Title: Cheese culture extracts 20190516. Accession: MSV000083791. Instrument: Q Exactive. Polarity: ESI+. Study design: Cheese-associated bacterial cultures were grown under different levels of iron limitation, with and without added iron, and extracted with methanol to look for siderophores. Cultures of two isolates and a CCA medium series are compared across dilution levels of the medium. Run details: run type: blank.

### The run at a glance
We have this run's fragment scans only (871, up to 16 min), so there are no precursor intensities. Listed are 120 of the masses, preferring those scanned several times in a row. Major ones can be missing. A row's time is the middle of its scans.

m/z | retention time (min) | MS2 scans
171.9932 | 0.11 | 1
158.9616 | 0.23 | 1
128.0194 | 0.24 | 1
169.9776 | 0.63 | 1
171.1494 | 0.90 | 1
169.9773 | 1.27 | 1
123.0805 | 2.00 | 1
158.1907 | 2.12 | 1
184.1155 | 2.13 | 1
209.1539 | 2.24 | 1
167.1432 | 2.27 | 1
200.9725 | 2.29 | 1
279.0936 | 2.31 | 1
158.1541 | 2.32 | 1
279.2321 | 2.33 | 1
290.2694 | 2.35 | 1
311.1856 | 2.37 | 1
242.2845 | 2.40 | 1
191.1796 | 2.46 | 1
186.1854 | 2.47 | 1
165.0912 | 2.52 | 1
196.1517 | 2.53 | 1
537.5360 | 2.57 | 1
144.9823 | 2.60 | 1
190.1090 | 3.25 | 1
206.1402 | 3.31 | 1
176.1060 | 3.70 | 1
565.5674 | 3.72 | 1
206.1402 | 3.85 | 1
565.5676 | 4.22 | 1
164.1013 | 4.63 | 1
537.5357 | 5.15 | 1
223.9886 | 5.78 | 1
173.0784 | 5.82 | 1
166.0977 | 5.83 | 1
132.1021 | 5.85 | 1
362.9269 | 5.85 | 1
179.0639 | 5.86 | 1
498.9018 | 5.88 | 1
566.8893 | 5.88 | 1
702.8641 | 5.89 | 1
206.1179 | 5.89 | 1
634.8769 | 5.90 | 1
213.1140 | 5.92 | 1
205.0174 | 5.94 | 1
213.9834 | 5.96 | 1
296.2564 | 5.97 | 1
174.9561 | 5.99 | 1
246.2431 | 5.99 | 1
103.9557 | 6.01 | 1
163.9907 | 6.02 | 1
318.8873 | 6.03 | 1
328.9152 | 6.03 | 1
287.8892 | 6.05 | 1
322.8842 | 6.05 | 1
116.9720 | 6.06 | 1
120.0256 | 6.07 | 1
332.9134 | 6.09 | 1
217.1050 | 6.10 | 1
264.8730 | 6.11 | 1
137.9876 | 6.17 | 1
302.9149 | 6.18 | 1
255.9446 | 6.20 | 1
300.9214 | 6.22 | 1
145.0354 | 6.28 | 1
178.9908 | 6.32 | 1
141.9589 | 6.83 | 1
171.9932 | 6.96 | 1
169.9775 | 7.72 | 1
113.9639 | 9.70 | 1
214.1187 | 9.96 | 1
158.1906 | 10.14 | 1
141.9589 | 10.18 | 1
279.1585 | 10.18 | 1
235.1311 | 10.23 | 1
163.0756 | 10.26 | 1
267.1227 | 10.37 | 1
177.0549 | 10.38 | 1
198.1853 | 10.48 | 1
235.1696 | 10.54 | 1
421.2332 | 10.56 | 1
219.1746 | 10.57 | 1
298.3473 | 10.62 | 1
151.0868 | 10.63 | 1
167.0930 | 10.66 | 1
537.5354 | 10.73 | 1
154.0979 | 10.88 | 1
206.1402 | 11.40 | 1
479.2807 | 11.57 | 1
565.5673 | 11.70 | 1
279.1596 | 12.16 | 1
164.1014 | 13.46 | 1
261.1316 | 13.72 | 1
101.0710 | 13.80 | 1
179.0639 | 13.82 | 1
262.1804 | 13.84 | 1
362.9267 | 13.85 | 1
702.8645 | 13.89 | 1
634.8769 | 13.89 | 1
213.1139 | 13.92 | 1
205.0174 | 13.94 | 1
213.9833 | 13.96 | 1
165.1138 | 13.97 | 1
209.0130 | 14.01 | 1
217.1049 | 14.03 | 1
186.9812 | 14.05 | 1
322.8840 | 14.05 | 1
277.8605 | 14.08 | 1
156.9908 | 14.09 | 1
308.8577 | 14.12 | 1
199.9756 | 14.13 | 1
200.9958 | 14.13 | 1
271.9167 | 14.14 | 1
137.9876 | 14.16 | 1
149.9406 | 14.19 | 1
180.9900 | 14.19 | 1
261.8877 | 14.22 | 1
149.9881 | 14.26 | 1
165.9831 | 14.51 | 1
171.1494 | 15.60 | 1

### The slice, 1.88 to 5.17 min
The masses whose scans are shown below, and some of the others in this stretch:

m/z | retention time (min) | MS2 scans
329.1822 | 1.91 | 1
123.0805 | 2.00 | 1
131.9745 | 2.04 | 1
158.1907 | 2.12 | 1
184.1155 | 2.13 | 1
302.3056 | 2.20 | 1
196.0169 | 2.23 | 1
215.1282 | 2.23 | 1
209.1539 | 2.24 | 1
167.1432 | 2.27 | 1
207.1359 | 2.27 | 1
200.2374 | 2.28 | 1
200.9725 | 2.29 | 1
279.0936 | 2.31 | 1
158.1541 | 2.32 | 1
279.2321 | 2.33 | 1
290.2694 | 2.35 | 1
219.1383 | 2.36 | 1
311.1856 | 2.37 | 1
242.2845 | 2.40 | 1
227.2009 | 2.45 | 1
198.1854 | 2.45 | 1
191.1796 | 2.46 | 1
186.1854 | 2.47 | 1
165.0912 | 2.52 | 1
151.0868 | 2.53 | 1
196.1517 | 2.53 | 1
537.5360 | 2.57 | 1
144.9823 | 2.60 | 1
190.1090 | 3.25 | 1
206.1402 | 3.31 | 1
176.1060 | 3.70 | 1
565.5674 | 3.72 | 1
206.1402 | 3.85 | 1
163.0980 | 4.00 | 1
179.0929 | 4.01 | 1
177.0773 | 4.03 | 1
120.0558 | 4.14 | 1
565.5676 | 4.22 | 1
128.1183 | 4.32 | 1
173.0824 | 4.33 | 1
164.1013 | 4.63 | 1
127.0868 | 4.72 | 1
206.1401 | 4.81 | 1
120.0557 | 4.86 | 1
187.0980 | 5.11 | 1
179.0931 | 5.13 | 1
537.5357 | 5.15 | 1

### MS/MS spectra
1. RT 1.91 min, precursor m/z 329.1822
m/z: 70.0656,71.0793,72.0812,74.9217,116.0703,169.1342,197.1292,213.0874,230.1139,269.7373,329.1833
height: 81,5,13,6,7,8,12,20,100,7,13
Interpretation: [M+H]+ of C14H24N4O5; a weak lead is Val-Pro-Asn, CC(C)C(N)C(=O)N1CCCC1C(=O)NC(CC(N)=O)C(=O)O or something close to it. Estimated probability 0.52.
Peaks: m/z 70.0656 C4H8N+; m/z 72.0812 C4H10N+; m/z 116.0703 C5H10NO2+; m/z 169.1342 C9H17N2O+; m/z 197.1292 C10H17N2O2+; m/z 213.0874 C9H13N2O4+; m/z 230.1139 C9H16N3O4+ (C5H9NO lost); m/z 329.1833 C14H25N4O5+ precursor
Chance of each structure for C14H24N4O5 [M+H]+: Val-Pro-Asn, CC(C)C(N)C(=O)N1CCCC1C(=O)NC(CC(N)=O)C(=O)O: 0.36; none of these: 0.64

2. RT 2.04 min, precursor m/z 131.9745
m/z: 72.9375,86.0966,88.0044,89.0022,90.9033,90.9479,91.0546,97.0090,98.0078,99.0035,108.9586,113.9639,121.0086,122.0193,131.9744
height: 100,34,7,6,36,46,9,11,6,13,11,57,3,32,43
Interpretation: Likely inorganic or metal-containing ion. Estimated probability 0.80.

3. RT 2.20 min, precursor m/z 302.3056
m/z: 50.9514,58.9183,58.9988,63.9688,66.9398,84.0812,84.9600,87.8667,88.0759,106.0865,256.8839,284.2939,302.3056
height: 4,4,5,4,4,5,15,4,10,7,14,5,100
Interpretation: The ion is C18H40NO2+.

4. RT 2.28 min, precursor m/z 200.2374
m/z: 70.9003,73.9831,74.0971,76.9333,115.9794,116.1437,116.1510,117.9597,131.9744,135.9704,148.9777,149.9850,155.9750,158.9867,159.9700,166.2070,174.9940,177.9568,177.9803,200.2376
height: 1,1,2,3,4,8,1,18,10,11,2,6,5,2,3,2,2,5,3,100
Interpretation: The ion is C13H30N+.

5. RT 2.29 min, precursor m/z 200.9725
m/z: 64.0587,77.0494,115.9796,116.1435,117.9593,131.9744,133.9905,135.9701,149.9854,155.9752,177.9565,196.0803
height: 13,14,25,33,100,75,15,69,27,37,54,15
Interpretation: Likely inorganic or metal-containing ion. Estimated probability 0.80.

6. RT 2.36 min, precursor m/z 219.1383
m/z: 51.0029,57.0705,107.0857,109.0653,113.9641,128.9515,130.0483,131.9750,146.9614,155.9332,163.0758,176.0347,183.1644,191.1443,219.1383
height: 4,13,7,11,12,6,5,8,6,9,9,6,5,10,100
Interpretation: Ion formula probably C14H19O2+.

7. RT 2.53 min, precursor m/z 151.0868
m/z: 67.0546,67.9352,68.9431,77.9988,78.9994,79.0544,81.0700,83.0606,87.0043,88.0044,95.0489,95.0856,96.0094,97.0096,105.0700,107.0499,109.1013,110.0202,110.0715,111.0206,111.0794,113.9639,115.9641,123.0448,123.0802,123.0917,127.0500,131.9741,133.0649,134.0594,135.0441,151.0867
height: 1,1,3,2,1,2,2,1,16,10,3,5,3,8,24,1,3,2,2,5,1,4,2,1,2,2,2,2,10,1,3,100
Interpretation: Ion formula probably C8H11N2O+.

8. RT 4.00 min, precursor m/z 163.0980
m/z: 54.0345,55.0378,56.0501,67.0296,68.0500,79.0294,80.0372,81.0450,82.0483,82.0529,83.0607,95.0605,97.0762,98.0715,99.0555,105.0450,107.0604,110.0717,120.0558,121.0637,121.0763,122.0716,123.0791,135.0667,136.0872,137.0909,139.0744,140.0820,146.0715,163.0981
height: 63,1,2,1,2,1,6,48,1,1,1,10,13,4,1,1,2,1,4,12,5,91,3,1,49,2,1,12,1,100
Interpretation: The ion is C8H11N4+. Estimated probability 1.00.
Peaks: m/z 54.0345 C3H4N+; m/z 81.0450 C4H5N2+ (C4H6N2 lost); m/z 95.0605 C5H7N2+ (C3H4N2 lost); m/z 97.0762 C5H9N2+ (C3H2N2 lost); m/z 98.0715 C4H8N3+ (C4H3N lost); m/z 120.0558 C6H6N3+ (C2H5N lost); m/z 121.0637 C6H7N3+•; m/z 121.0763 C7H9N2+ (CH2N2 lost); m/z 122.0716 C6H8N3+ (C2H3N lost); m/z 136.0872 C7H10N3+ (HCN lost); m/z 163.0981 C8H11N4+ precursor

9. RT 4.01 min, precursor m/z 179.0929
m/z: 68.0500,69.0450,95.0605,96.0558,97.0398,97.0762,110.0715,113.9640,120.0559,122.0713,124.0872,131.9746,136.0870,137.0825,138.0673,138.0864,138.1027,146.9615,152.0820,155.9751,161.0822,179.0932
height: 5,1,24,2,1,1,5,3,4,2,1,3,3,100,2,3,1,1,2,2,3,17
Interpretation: The ion is C8H11N4O+. Estimated probability 1.00.
Peaks: m/z 68.0500 C4H6N+; m/z 95.0605 C5H7N2+ (C3H4N2O lost); m/z 110.0715 C5H8N3+ (C3H3NO lost); m/z 120.0559 C6H6N3+ (C2H5NO lost); m/z 137.0825 C6H9N4+ (C2H2O lost); m/z 179.0932 C8H11N4O+ precursor

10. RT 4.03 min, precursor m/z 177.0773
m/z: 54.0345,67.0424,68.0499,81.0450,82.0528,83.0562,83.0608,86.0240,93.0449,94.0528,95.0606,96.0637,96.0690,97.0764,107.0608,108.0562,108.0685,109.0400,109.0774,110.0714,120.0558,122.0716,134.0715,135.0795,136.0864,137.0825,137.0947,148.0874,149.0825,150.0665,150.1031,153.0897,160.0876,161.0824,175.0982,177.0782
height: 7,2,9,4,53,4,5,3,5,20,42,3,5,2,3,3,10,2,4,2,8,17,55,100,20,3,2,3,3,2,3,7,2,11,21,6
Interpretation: Ion formula probably C8H9N4O+. Estimated probability 0.85.
Peaks: m/z 54.0345 C3H4N+; m/z 68.0499 C4H6N+; m/z 83.0608 C4H7N2+ (C4H2N2O lost); m/z 93.0449 C5H5N2+ (C3H4N2O lost); m/z 94.0528 C5H6N2+•; m/z 95.0606 C5H7N2+ (C3H2N2O lost); m/z 108.0685 C6H8N2+•; m/z 120.0558 C6H6N3+ (C2H3NO lost); m/z 122.0716 C6H8N3+ (C2HNO lost); m/z 134.0715 C7H8N3+ (HNCO lost); m/z 135.0795 C7H9N3+•; m/z 177.0782 C8H9N4O+ precursor

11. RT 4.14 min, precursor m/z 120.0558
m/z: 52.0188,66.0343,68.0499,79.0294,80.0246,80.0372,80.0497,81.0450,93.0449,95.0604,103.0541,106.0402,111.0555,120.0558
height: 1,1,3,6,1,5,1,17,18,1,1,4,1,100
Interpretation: The ion is C6H6N3+. Estimated probability 1.00.
Peaks: m/z 52.0188 C3H2N+ (C3H4N2 lost); m/z 66.0343 C4H4N+ (C2H2N2 lost); m/z 79.0294 C4H3N2+ (C2H3N lost); m/z 80.0372 C4H4N2+•; m/z 81.0450 C4H5N2+ (C2HN lost); m/z 93.0449 C5H5N2+ (HCN lost); m/z 106.0402 C5H4N3+ (CH2 lost); m/z 120.0558 C6H6N3+ precursor

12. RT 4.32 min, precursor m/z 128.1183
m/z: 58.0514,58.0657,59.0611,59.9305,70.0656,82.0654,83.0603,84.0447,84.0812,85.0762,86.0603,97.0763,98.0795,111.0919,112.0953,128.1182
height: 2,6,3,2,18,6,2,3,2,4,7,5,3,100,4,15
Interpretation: Level 3: related to the [M+H]+ ion of 1-Methylhistamine, Cn1cnc(CCN)c1, with +H2 (+2.0157 Da). Likely C6H13N3, observed as [M+H]+. Most simply two more hydrogens (a reduced form), position undetermined. The scaffold is a hypothesis.
Peaks: m/z 58.0657 C3H8N+ (C3H6N2 lost); m/z 70.0656 C4H8N+ (C2H6N2 lost); m/z 82.0654 C5H8N+ (CH6N2 lost); m/z 83.0603 C4H7N2+ (C2H7N lost); m/z 84.0812 C5H10N+ (CH4N2 lost); m/z 97.0763 C5H9N2+ (CH5N lost); m/z 111.0919 C6H11N2+ (NH3 lost); m/z 128.1182 C6H14N3+ precursor

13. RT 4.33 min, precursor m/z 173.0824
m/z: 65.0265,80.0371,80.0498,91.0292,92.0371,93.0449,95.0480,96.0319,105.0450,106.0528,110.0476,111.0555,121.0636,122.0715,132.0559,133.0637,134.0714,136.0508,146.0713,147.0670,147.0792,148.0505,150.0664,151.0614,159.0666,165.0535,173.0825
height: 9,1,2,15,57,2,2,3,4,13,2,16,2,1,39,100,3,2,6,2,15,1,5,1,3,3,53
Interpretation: The ion is C9H9N4+. Possibly formed in the source. Estimated probability 0.96.
Peaks: m/z 91.0292 C5H3N2+ (C4H6N2 lost); m/z 92.0371 C5H4N2+•; m/z 106.0528 C6H6N2+•; m/z 132.0559 C7H6N3+ (C2H3N lost); m/z 133.0637 C7H7N3+•; m/z 146.0713 C8H8N3+ (HCN lost); m/z 147.0792 C8H9N3+•; m/z 173.0825 C9H9N4+ precursor

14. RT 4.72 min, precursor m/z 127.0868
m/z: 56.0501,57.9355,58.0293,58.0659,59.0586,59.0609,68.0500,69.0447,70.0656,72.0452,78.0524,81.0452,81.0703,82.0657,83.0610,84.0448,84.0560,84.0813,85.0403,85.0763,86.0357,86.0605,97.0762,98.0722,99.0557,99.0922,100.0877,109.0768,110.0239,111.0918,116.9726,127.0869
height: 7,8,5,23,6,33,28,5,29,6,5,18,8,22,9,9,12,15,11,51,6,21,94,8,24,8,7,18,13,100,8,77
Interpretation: The ion is C6H11N2O+. Estimated probability 1.00.
Peaks: m/z 56.0501 C3H6N+ (C3H5NO lost); m/z 58.0293 C2H4NO+ (C4H7N lost); m/z 58.0659 C3H8N+ (C3H3NO lost); m/z 59.0609 C2H7N2+ (C4H4O lost); m/z 68.0500 C4H6N+ (C2H5NO lost); m/z 69.0447 C3H5N2+ (C3H6O lost); m/z 70.0656 C4H8N+ (C2H3NO lost); m/z 72.0452 C3H6NO+ (C3H5N lost); m/z 81.0452 C4H5N2+ (C2H6O lost); m/z 82.0657 C5H8N+ (CH3NO lost); m/z 83.0610 C4H7N2+ (C2H4O lost); m/z 84.0448 C4H6NO+ (C2H5N lost); m/z 84.0813 C5H10N+ (HNCO lost); m/z 85.0403 C3H5N2O+ (C3H6 lost); m/z 85.0763 C4H9N2+ (C2H2O lost); m/z 86.0605 C4H8NO+ (C2H3N lost); m/z 97.0762 C5H9N2+ (CH2O lost); m/z 99.0557 C4H7N2O+ (C2H4 lost); m/z 99.0922 C5H11N2+ (CO lost); m/z 109.0768 C6H9N2+ (H2O lost); m/z 127.0869 C6H11N2O+ precursor

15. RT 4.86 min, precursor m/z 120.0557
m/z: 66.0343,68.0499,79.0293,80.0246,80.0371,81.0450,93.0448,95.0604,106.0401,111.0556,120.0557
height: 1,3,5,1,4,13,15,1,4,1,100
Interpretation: The ion is C6H6N3+. Estimated probability 1.00.
Peaks: m/z 66.0343 C4H4N+ (C2H2N2 lost); m/z 79.0293 C4H3N2+ (C2H3N lost); m/z 80.0371 C4H4N2+•; m/z 81.0450 C4H5N2+ (C2HN lost); m/z 93.0448 C5H5N2+ (HCN lost); m/z 106.0401 C5H4N3+ (CH2 lost); m/z 120.0557 C6H6N3+ precursor

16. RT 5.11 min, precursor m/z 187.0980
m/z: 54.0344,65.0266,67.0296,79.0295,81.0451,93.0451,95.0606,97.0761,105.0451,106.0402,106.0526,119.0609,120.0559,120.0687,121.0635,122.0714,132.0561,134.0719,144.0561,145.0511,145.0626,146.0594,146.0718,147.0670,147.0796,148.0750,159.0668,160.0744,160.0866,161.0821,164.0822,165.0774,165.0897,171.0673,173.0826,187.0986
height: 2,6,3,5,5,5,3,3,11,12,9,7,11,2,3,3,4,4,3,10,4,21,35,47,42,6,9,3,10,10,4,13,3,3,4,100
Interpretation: Ion formula probably C10H11N4+. Estimated probability 0.65.
Peaks: m/z 54.0344 C3H4N+; m/z 65.0266 C4H3N+•; m/z 67.0296 C3H3N2+; m/z 79.0295 C4H3N2+; m/z 81.0451 C4H5N2+; m/z 93.0451 C5H5N2+ (C5H6N2 lost); m/z 95.0606 C5H7N2+ (C5H4N2 lost); m/z 105.0451 C6H5N2+ (C4H6N2 lost); m/z 106.0402 C5H4N3+ (C5H7N lost); m/z 106.0526 C6H6N2+•; m/z 119.0609 C7H7N2+ (C3H4N2 lost); m/z 120.0559 C6H6N3+ (C4H5N lost); m/z 122.0714 C6H8N3+ (C4H3N lost); m/z 132.0561 C7H6N3+ (C3H5N lost); m/z 134.0719 C7H8N3+ (C3H3N lost); m/z 144.0561 C8H6N3+ (C2H5N lost); m/z 145.0511 C7H5N4+ (C3H6 lost); m/z 146.0594 C7H6N4+•; m/z 146.0718 C8H8N3+ (C2H3N lost); m/z 147.0670 C7H7N4+ (C3H4 lost); m/z 147.0796 C8H9N3+•; m/z 148.0750 C7H8N4+•; m/z 159.0668 C8H7N4+ (C2H4 lost); m/z 160.0866 C9H10N3+ (HCN lost); m/z 161.0821 C8H9N4+ (C2H2 lost); m/z 171.0673 C9H7N4+ (CH4 lost); m/z 173.0826 C9H9N4+ (CH2 lost); m/z 187.0986 C10H11N4+ precursor

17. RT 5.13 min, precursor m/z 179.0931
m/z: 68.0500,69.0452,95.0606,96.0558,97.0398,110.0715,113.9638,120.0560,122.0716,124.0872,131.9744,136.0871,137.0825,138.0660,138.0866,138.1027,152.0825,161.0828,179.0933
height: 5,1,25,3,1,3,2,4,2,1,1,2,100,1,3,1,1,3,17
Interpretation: The ion is C8H11N4O+. Estimated probability 1.00.
Peaks: m/z 68.0500 C4H6N+; m/z 95.0606 C5H7N2+ (C3H4N2O lost); m/z 120.0560 C6H6N3+ (C2H5NO lost); m/z 137.0825 C6H9N4+ (C2H2O lost); m/z 179.0933 C8H11N4O+ precursor

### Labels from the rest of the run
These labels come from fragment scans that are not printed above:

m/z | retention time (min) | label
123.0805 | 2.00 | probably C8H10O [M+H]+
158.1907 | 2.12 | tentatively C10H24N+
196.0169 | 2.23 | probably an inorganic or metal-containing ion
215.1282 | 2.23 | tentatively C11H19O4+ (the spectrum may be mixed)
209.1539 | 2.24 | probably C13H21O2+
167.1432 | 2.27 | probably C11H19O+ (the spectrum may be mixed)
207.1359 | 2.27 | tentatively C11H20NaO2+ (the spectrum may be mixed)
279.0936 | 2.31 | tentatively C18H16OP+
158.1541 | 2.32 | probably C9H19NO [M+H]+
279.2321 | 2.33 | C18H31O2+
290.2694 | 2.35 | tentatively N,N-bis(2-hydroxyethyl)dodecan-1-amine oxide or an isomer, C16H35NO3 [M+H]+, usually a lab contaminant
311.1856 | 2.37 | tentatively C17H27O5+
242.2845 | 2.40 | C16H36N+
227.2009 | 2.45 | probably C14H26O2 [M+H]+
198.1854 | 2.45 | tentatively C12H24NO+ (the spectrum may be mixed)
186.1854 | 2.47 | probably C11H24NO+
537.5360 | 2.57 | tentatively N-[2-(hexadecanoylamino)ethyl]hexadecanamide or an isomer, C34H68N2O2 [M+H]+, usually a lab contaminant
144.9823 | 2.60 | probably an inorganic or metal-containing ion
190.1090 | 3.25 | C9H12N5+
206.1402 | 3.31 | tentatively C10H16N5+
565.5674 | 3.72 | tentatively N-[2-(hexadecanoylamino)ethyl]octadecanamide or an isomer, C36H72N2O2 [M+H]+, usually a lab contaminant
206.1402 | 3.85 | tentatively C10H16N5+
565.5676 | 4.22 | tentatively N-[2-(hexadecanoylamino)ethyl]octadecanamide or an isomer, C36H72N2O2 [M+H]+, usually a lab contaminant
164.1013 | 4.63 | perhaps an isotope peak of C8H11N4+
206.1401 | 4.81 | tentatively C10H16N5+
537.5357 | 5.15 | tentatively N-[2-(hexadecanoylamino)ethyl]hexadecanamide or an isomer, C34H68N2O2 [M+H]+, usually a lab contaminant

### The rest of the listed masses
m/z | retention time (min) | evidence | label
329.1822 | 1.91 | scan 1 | tentatively Val-Pro-Asn or an isomer, C14H24N4O5 [M+H]+
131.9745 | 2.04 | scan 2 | probably an inorganic or metal-containing ion
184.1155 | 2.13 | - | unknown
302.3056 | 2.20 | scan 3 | probably C18H40NO2+
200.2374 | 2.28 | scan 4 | probably C13H30N+
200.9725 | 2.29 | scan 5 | probably an inorganic or metal-containing ion
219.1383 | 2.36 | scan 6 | tentatively C14H19O2+
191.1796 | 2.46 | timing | probably [M+H-2H2O]+ of the molecule that gives 227.2009 (C14H26O2)
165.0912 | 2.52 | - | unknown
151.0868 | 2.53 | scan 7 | tentatively C8H11N2O+
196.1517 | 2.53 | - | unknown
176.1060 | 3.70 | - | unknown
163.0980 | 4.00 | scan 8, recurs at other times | C8H11N4+ (perhaps background, or a peak's tail)
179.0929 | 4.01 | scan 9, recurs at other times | C8H11N4O+ (perhaps background, or a peak's tail)
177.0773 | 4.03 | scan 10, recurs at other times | tentatively C8H9N4O+ (perhaps background, or a peak's tail)
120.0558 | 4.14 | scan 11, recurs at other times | C6H6N3+ (perhaps background, or a peak's tail)
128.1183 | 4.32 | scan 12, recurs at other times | probably C6H13N3 [M+H]+ (perhaps background, or a peak's tail)
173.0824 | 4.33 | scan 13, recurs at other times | probably C9H9N4+ (perhaps background, or a peak's tail)
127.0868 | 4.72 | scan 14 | C6H11N2O+
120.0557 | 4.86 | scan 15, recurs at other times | C6H6N3+ (perhaps background, or a peak's tail)
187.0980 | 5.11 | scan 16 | tentatively C10H11N4+
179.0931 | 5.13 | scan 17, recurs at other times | C8H11N4O+ (perhaps background, or a peak's tail)

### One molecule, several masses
- At 2.45 min, 2 masses probably come from one molecule, C14H26O2: 227.2009 [M+H]+ and 191.1796 [M+H-2H2O]+.